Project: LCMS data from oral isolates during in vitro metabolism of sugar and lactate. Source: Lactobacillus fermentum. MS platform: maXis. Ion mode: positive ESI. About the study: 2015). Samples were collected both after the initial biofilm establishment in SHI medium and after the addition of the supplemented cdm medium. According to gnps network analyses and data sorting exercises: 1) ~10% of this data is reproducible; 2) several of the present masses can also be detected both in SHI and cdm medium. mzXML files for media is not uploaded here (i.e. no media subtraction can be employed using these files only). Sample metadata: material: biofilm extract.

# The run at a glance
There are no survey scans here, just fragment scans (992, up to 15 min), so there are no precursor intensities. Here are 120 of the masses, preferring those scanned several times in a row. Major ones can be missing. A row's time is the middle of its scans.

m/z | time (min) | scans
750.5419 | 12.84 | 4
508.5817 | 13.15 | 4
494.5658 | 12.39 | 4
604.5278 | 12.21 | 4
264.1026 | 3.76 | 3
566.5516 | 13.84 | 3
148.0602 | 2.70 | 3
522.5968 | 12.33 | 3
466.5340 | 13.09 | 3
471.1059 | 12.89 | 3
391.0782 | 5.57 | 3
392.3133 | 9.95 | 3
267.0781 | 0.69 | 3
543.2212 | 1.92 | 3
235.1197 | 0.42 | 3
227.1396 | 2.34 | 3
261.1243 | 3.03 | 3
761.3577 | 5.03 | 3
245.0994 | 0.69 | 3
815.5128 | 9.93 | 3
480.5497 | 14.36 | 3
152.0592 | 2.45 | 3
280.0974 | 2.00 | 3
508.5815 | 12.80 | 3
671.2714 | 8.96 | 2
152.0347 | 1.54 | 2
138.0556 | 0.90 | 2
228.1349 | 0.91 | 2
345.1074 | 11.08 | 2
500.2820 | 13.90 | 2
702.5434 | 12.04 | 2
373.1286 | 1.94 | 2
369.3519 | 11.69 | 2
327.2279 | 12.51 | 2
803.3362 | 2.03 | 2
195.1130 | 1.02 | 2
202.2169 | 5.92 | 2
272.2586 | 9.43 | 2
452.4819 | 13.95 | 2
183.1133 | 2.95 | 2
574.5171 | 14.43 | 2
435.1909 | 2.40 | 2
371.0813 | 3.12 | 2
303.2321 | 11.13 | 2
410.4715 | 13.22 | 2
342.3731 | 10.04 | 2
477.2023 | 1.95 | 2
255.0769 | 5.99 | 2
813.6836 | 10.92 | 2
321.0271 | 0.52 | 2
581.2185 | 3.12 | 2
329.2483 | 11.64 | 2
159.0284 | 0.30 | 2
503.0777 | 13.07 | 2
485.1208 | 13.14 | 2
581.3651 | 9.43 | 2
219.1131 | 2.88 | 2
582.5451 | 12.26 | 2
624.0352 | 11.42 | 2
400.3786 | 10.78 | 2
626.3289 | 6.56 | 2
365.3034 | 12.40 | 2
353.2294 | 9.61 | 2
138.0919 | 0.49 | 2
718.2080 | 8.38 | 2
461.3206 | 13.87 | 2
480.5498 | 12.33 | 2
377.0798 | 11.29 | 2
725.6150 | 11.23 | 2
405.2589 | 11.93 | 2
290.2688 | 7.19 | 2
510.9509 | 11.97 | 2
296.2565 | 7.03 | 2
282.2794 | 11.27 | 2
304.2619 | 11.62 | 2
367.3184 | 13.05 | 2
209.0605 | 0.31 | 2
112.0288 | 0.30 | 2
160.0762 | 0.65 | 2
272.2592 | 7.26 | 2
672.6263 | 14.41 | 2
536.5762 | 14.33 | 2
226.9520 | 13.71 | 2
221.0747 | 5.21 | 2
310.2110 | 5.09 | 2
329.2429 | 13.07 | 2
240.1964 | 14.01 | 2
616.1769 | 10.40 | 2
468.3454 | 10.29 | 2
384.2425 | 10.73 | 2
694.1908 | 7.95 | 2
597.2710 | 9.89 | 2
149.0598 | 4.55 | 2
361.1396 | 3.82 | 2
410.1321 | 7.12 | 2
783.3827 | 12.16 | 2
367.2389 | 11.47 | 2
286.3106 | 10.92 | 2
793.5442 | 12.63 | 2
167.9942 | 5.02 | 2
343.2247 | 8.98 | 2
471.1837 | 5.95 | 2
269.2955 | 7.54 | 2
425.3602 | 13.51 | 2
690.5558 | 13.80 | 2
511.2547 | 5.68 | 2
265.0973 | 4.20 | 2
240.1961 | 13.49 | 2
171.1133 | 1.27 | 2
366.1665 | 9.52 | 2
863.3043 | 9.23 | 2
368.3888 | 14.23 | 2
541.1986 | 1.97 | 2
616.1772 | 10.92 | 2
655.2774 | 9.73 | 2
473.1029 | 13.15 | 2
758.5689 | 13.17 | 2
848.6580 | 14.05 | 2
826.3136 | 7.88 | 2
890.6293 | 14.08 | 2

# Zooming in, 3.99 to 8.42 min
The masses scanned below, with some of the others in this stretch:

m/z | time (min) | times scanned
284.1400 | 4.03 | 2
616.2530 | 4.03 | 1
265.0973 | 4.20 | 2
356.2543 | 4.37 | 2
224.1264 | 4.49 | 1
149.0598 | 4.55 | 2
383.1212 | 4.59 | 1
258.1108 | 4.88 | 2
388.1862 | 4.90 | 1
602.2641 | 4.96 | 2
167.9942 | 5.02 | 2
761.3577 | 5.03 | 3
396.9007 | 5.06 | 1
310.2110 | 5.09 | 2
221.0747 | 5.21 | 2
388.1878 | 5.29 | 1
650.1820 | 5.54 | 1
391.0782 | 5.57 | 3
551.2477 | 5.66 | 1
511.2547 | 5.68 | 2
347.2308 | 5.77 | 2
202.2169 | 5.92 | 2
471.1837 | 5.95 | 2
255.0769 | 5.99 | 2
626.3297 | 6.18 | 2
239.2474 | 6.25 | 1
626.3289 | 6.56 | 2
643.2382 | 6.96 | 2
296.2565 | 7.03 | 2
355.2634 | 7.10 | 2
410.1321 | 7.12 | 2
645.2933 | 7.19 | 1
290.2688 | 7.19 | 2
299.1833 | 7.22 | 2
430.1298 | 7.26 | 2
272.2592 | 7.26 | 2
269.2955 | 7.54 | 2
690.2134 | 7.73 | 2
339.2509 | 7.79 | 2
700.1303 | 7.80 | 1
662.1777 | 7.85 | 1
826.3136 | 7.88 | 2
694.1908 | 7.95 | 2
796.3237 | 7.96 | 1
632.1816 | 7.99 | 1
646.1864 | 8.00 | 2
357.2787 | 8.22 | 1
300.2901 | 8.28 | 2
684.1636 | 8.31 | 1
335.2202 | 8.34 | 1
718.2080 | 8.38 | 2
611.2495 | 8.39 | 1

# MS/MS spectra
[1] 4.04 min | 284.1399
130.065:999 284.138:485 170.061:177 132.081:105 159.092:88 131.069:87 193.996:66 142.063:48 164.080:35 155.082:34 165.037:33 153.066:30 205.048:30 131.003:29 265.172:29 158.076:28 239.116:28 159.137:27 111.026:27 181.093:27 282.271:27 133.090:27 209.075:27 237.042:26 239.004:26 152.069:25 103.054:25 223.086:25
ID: Level 3: C16H17N3O2 | [M+H]+ | cyclo(L-Trp-L-Pro) or isomer | O=C1NC(Cc2c[nH]c3ccccc23)C(=O)N2CCCC12. Class: Organic acids and derivatives / Carboxylic acids and derivatives.
Peak assignments:
284.138: precursor
239.116: C15H15N2O+ (loss of CH3NO)
170.061: C11H8NO+
159.092: C10H11N2+
155.082: C7H11N2O2+
153.066: C7H9N2O2+
132.081: C9H10N+
130.065: C9H8N+

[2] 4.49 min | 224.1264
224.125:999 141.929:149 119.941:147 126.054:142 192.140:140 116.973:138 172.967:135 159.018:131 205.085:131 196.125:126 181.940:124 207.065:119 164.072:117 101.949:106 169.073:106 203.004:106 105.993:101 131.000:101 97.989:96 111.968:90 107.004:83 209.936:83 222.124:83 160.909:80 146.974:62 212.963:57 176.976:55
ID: Best ion formula, uncertain: C10H19NNaO3+. Another ion of the same compound would help confirm this. Much of the strong signal is not assigned to this ion.

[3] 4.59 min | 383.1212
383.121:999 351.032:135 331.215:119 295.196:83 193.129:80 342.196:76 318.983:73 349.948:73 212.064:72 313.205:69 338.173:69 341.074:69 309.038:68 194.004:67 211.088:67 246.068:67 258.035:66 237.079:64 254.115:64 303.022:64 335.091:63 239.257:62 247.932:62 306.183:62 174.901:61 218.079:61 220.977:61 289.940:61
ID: Best ion formula, uncertain: C18H20N2NaO6+. Another ion of the same compound would help confirm this.

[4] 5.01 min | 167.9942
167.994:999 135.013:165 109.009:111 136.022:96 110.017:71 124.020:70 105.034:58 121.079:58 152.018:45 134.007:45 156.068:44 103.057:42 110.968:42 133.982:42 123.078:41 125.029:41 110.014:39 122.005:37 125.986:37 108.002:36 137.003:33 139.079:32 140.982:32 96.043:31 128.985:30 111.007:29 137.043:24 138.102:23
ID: [M+H]+ of C7H5NS2; best candidate, uncertain: 2-Mercaptobenzothiazole, Sc1nc2ccccc2s1.

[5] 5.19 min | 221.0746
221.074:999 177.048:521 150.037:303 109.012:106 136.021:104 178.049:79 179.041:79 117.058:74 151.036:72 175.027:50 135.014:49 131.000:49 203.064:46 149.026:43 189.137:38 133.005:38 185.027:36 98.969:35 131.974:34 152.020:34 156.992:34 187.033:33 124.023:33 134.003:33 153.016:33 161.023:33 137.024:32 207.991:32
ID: Best structure, with high confidence: 2-(4-Morpholinyl)benzothiazole, c1ccc2sc(N3CCOCC3)nc2c1 (C11H12N2OS, [M+H]+). Estimated probability 0.90. Class: Benzothiazoles.
Peak assignments:
221.074: precursor
203.064: C11H11N2S+ (loss of H2O)
187.033: C10H7N2S+
177.048: C9H9N2S+ (loss of C2H4O)
150.037: C8H8NS+ (loss of C3H5NO)
136.021: C7H6NS+ (*c1nc2ccccc2s1)
109.012: C6H5S+
Candidates for C11H12N2OS [M+H]+, with the chance of each:
2-(4-Morpholinyl)benzothiazole, c1ccc2sc(N3CCOCC3)nc2c1: 0.90
none of these: 0.10

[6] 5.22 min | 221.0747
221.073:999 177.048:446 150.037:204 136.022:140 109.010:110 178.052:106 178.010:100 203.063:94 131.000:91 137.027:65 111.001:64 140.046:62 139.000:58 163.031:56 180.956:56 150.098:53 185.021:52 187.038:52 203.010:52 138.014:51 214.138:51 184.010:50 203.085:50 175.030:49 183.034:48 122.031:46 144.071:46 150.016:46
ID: Likely 2-(4-Morpholinyl)benzothiazole, c1ccc2sc(N3CCOCC3)nc2c1 (C11H12N2OS, [M+H]+). Estimated probability 0.79. Class: Benzothiazoles.
Peak assignments:
221.073: precursor
203.063: C11H11N2S+ (loss of H2O)
177.048: C9H9N2S+ (loss of C2H4O)
175.030: C9H7N2S+ (loss of C2H6O)
163.031: C8H7N2S+ (loss of C3H6O)
150.037: C8H8NS+ (loss of C3H5NO)
136.022: C7H6NS+ (*c1nc2ccccc2s1)
111.001: C4H3N2S+
109.010: C6H5S+
Candidates for C11H12N2OS [M+H]+, with the chance of each:
2-(4-Morpholinyl)benzothiazole, c1ccc2sc(N3CCOCC3)nc2c1: 0.79
none of these: 0.21

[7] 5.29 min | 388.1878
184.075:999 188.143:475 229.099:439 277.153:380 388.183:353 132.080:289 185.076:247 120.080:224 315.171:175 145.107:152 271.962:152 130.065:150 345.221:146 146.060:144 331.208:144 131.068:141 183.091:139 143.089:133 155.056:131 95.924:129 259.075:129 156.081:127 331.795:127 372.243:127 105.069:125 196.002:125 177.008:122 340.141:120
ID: Formula: undetermined. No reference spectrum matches.

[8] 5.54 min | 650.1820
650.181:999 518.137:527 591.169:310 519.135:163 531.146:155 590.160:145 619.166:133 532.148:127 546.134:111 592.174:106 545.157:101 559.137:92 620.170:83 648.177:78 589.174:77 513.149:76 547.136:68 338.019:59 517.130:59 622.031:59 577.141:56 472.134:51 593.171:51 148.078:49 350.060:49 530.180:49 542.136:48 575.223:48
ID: Mass differences fit CH2O to 620.170, C2H4O2 to 590.160, C5H8O4 to 518.137. Formula: undetermined. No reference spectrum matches.

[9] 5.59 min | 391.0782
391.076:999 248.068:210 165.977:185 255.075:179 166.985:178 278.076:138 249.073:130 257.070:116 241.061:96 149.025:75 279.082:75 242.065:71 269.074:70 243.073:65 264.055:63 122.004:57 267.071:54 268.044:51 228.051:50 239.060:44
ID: Formula: undetermined. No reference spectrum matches.

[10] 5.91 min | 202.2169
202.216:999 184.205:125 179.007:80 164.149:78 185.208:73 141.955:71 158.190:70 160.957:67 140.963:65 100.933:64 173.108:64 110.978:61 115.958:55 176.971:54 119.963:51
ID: Best ion formula, uncertain: C12H28NO+.

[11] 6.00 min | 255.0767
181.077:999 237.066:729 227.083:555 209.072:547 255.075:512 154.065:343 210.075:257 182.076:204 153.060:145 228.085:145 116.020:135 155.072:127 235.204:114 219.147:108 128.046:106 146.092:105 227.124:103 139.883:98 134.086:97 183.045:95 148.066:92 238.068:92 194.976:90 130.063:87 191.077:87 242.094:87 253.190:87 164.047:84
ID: C14H11N2O3+; most likely C14H10N2O3 as [M+H]+. No structure assigned. Estimated probability 0.83.
Peak assignments:
255.075: precursor
237.066: C14H9N2O2+ (loss of H2O)
227.083: C13H11N2O2+ (loss of CO)
209.072: C13H9N2O+ (loss of CH2O2)
183.045: C12H7O2+ (loss of C2H4N2O)
181.077: C12H9N2+ (loss of C2H2O3)
154.065: C11H8N+
130.063: C9H8N+

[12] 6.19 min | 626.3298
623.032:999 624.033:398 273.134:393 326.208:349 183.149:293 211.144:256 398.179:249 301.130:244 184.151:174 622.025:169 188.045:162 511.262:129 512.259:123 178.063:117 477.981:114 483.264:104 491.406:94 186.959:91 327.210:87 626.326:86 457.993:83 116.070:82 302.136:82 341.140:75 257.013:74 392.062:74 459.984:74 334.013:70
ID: C31H44N7O7+; most likely C31H43N7O7 as [M+H]+. No structure assigned. A better scan would help confirm this. Estimated probability 0.90.
Peak assignments:
626.326: precursor
483.264: C26H35N4O5+
257.013: C7H5N4O7+
211.144: C11H19N2O2+
188.045: C9H6N3O2+
183.149: C10H19N2O+
178.063: C13H8N+
116.070: C5H10NO2+

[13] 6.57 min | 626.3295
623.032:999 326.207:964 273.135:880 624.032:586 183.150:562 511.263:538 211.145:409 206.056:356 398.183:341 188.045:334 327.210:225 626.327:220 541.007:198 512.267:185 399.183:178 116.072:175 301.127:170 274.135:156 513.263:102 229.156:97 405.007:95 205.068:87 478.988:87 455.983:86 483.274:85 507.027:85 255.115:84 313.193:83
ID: C31H44N7O7+; most likely C31H43N7O7 as [M+H]+. No structure assigned. Estimated probability 0.94.
Peak assignments:
626.327: precursor
398.183: C20H24N5O4+
211.145: C11H19N2O2+
206.056: C9H8N3O3+
188.045: C9H6N3O2+
183.150: C10H19N2O+
116.072: C5H10NO2+

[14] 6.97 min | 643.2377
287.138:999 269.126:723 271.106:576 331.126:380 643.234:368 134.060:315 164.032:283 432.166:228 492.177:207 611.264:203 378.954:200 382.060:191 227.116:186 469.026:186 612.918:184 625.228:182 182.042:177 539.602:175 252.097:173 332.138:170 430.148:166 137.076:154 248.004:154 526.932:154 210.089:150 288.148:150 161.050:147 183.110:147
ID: Mass differences fit H2O to 625.228. Candidate ion formulas, none certain: C28H39N2O15+, score 0.13. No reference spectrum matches.

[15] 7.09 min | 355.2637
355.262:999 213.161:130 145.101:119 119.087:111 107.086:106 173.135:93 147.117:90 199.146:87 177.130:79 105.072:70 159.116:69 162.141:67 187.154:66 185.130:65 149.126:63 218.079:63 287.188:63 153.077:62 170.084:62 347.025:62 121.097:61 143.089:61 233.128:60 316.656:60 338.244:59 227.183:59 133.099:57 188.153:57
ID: Best ion formula, uncertain: C24H35O2+.

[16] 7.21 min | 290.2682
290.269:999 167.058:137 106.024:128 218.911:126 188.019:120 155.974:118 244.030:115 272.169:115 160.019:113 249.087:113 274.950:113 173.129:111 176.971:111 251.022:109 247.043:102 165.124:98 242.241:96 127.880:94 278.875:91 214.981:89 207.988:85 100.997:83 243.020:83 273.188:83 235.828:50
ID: Best ion formula, uncertain: C16H36NO3+. A better scan would help confirm this. Much of the strong signal is not assigned to this ion.

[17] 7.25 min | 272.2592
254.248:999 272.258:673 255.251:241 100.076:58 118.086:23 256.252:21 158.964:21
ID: C16H34NO2+; most likely C16H33NO2 as [M+H]+. No structure assigned. A better scan would help confirm this. Estimated probability 0.92.
Peak assignments:
272.258: precursor
254.248: C16H32NO+ (loss of H2O)
100.076: C5H10NO+

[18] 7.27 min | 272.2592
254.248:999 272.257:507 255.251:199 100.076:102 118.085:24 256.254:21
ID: C16H34NO2+; most likely C16H33NO2 as [M+H]+. No structure assigned. Estimated probability 0.81.
Peak assignments:
272.257: precursor
254.248: C16H32NO+ (loss of H2O)
100.076: C5H10NO+
Candidates for C16H33NO2 [M+H]+, with the chance of each:
CCCCCCCCCCCCN1CCOC(O)C1 (in silico): 0.11
none of these: 0.89

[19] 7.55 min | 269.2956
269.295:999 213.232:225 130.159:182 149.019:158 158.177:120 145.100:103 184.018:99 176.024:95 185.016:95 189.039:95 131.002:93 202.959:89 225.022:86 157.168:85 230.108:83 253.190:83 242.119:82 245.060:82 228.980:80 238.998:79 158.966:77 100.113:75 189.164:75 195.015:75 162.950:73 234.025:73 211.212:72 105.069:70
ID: Mass differences fit C4H8 to 213.232. Small ions: 157.168 C9H21N2+, 130.159 C8H20N+, 100.113 C6H14N+. Formula: undetermined. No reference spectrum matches.

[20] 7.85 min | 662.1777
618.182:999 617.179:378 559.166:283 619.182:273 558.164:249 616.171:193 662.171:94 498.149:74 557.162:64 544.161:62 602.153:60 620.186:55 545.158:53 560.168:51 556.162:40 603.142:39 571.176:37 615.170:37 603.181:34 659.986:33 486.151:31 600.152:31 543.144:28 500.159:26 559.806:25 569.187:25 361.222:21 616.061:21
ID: Mass differences fit CO2 to 618.182, CH2O2 to 616.171. Formula: undetermined. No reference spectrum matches.

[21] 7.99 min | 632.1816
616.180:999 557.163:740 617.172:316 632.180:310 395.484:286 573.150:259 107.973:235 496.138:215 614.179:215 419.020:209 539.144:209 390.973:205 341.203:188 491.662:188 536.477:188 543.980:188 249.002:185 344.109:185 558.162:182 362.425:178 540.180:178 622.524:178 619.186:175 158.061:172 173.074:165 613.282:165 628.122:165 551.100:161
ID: Candidate ion formulas, none certain: C26H34NO17+, score 0.15. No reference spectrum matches.

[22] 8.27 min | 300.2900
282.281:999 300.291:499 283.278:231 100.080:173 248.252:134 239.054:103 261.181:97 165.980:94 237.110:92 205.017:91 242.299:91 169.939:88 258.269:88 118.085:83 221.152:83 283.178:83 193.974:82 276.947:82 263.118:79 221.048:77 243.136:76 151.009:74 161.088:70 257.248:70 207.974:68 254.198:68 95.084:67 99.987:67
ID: C18H38NO2+; most likely C18H37NO2 as [M+H]+. No structure assigned. Estimated probability 0.70.
Peak assignments:
300.291: precursor
282.281: C18H36NO+ (loss of H2O)
257.248: C16H33O2+ (loss of C2H5N)
118.085: C5H12NO2+
95.084: C7H11+

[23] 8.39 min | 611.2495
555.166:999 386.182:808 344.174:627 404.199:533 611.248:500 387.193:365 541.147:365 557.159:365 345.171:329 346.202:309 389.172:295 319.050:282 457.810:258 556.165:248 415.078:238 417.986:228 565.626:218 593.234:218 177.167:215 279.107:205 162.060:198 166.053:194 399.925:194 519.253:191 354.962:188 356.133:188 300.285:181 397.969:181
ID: Mass differences fit H2O to 593.234. Formula: undetermined. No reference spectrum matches.

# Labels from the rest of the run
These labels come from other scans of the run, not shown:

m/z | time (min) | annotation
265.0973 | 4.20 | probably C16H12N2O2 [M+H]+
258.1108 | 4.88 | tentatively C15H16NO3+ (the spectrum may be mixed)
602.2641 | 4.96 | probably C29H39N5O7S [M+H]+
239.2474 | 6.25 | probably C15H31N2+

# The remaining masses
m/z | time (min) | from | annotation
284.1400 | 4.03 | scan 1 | tentatively cyclo(L-Trp-L-Pro) or an isomer, C16H17N3O2 [M+H]+
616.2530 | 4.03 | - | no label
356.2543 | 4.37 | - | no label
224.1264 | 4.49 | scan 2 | tentatively C10H19NNaO3+ (the spectrum may be mixed)
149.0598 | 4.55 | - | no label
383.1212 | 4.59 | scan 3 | tentatively C18H20N2NaO6+
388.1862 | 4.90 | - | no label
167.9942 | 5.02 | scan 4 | tentatively 2-Mercaptobenzothiazole, C7H5NS2 [M+H]+, usually a lab contaminant
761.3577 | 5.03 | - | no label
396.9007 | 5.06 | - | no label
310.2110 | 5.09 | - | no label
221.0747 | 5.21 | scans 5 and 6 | 2-(4-Morpholinyl)benzothiazole, C11H12N2OS [M+H]+, usually a lab contaminant
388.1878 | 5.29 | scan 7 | no label
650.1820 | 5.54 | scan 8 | no label
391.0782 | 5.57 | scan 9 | no label
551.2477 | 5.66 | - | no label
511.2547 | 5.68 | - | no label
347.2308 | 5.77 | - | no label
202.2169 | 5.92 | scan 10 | tentatively C12H28NO+
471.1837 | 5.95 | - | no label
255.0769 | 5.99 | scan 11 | probably C14H10N2O3 [M+H]+
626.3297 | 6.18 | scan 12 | probably C31H43N7O7 [M+H]+
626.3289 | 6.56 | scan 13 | probably C31H43N7O7 [M+H]+
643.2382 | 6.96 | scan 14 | no label
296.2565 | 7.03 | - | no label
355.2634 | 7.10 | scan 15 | tentatively C24H35O2+
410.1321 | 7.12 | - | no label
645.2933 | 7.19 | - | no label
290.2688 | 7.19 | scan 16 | tentatively C16H36NO3+ (the spectrum may be mixed)
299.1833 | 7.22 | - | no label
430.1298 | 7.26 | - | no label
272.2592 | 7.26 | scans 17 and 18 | probably C16H33NO2 [M+H]+
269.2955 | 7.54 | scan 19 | no label
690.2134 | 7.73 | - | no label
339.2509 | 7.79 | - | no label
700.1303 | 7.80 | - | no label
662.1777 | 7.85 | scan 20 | no label
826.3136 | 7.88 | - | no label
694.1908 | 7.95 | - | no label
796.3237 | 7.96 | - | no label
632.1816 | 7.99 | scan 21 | no label
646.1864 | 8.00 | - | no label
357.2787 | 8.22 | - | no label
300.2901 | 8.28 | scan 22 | probably C18H37NO2 [M+H]+
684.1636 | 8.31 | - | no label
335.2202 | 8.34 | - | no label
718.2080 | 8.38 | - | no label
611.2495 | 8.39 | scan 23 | no label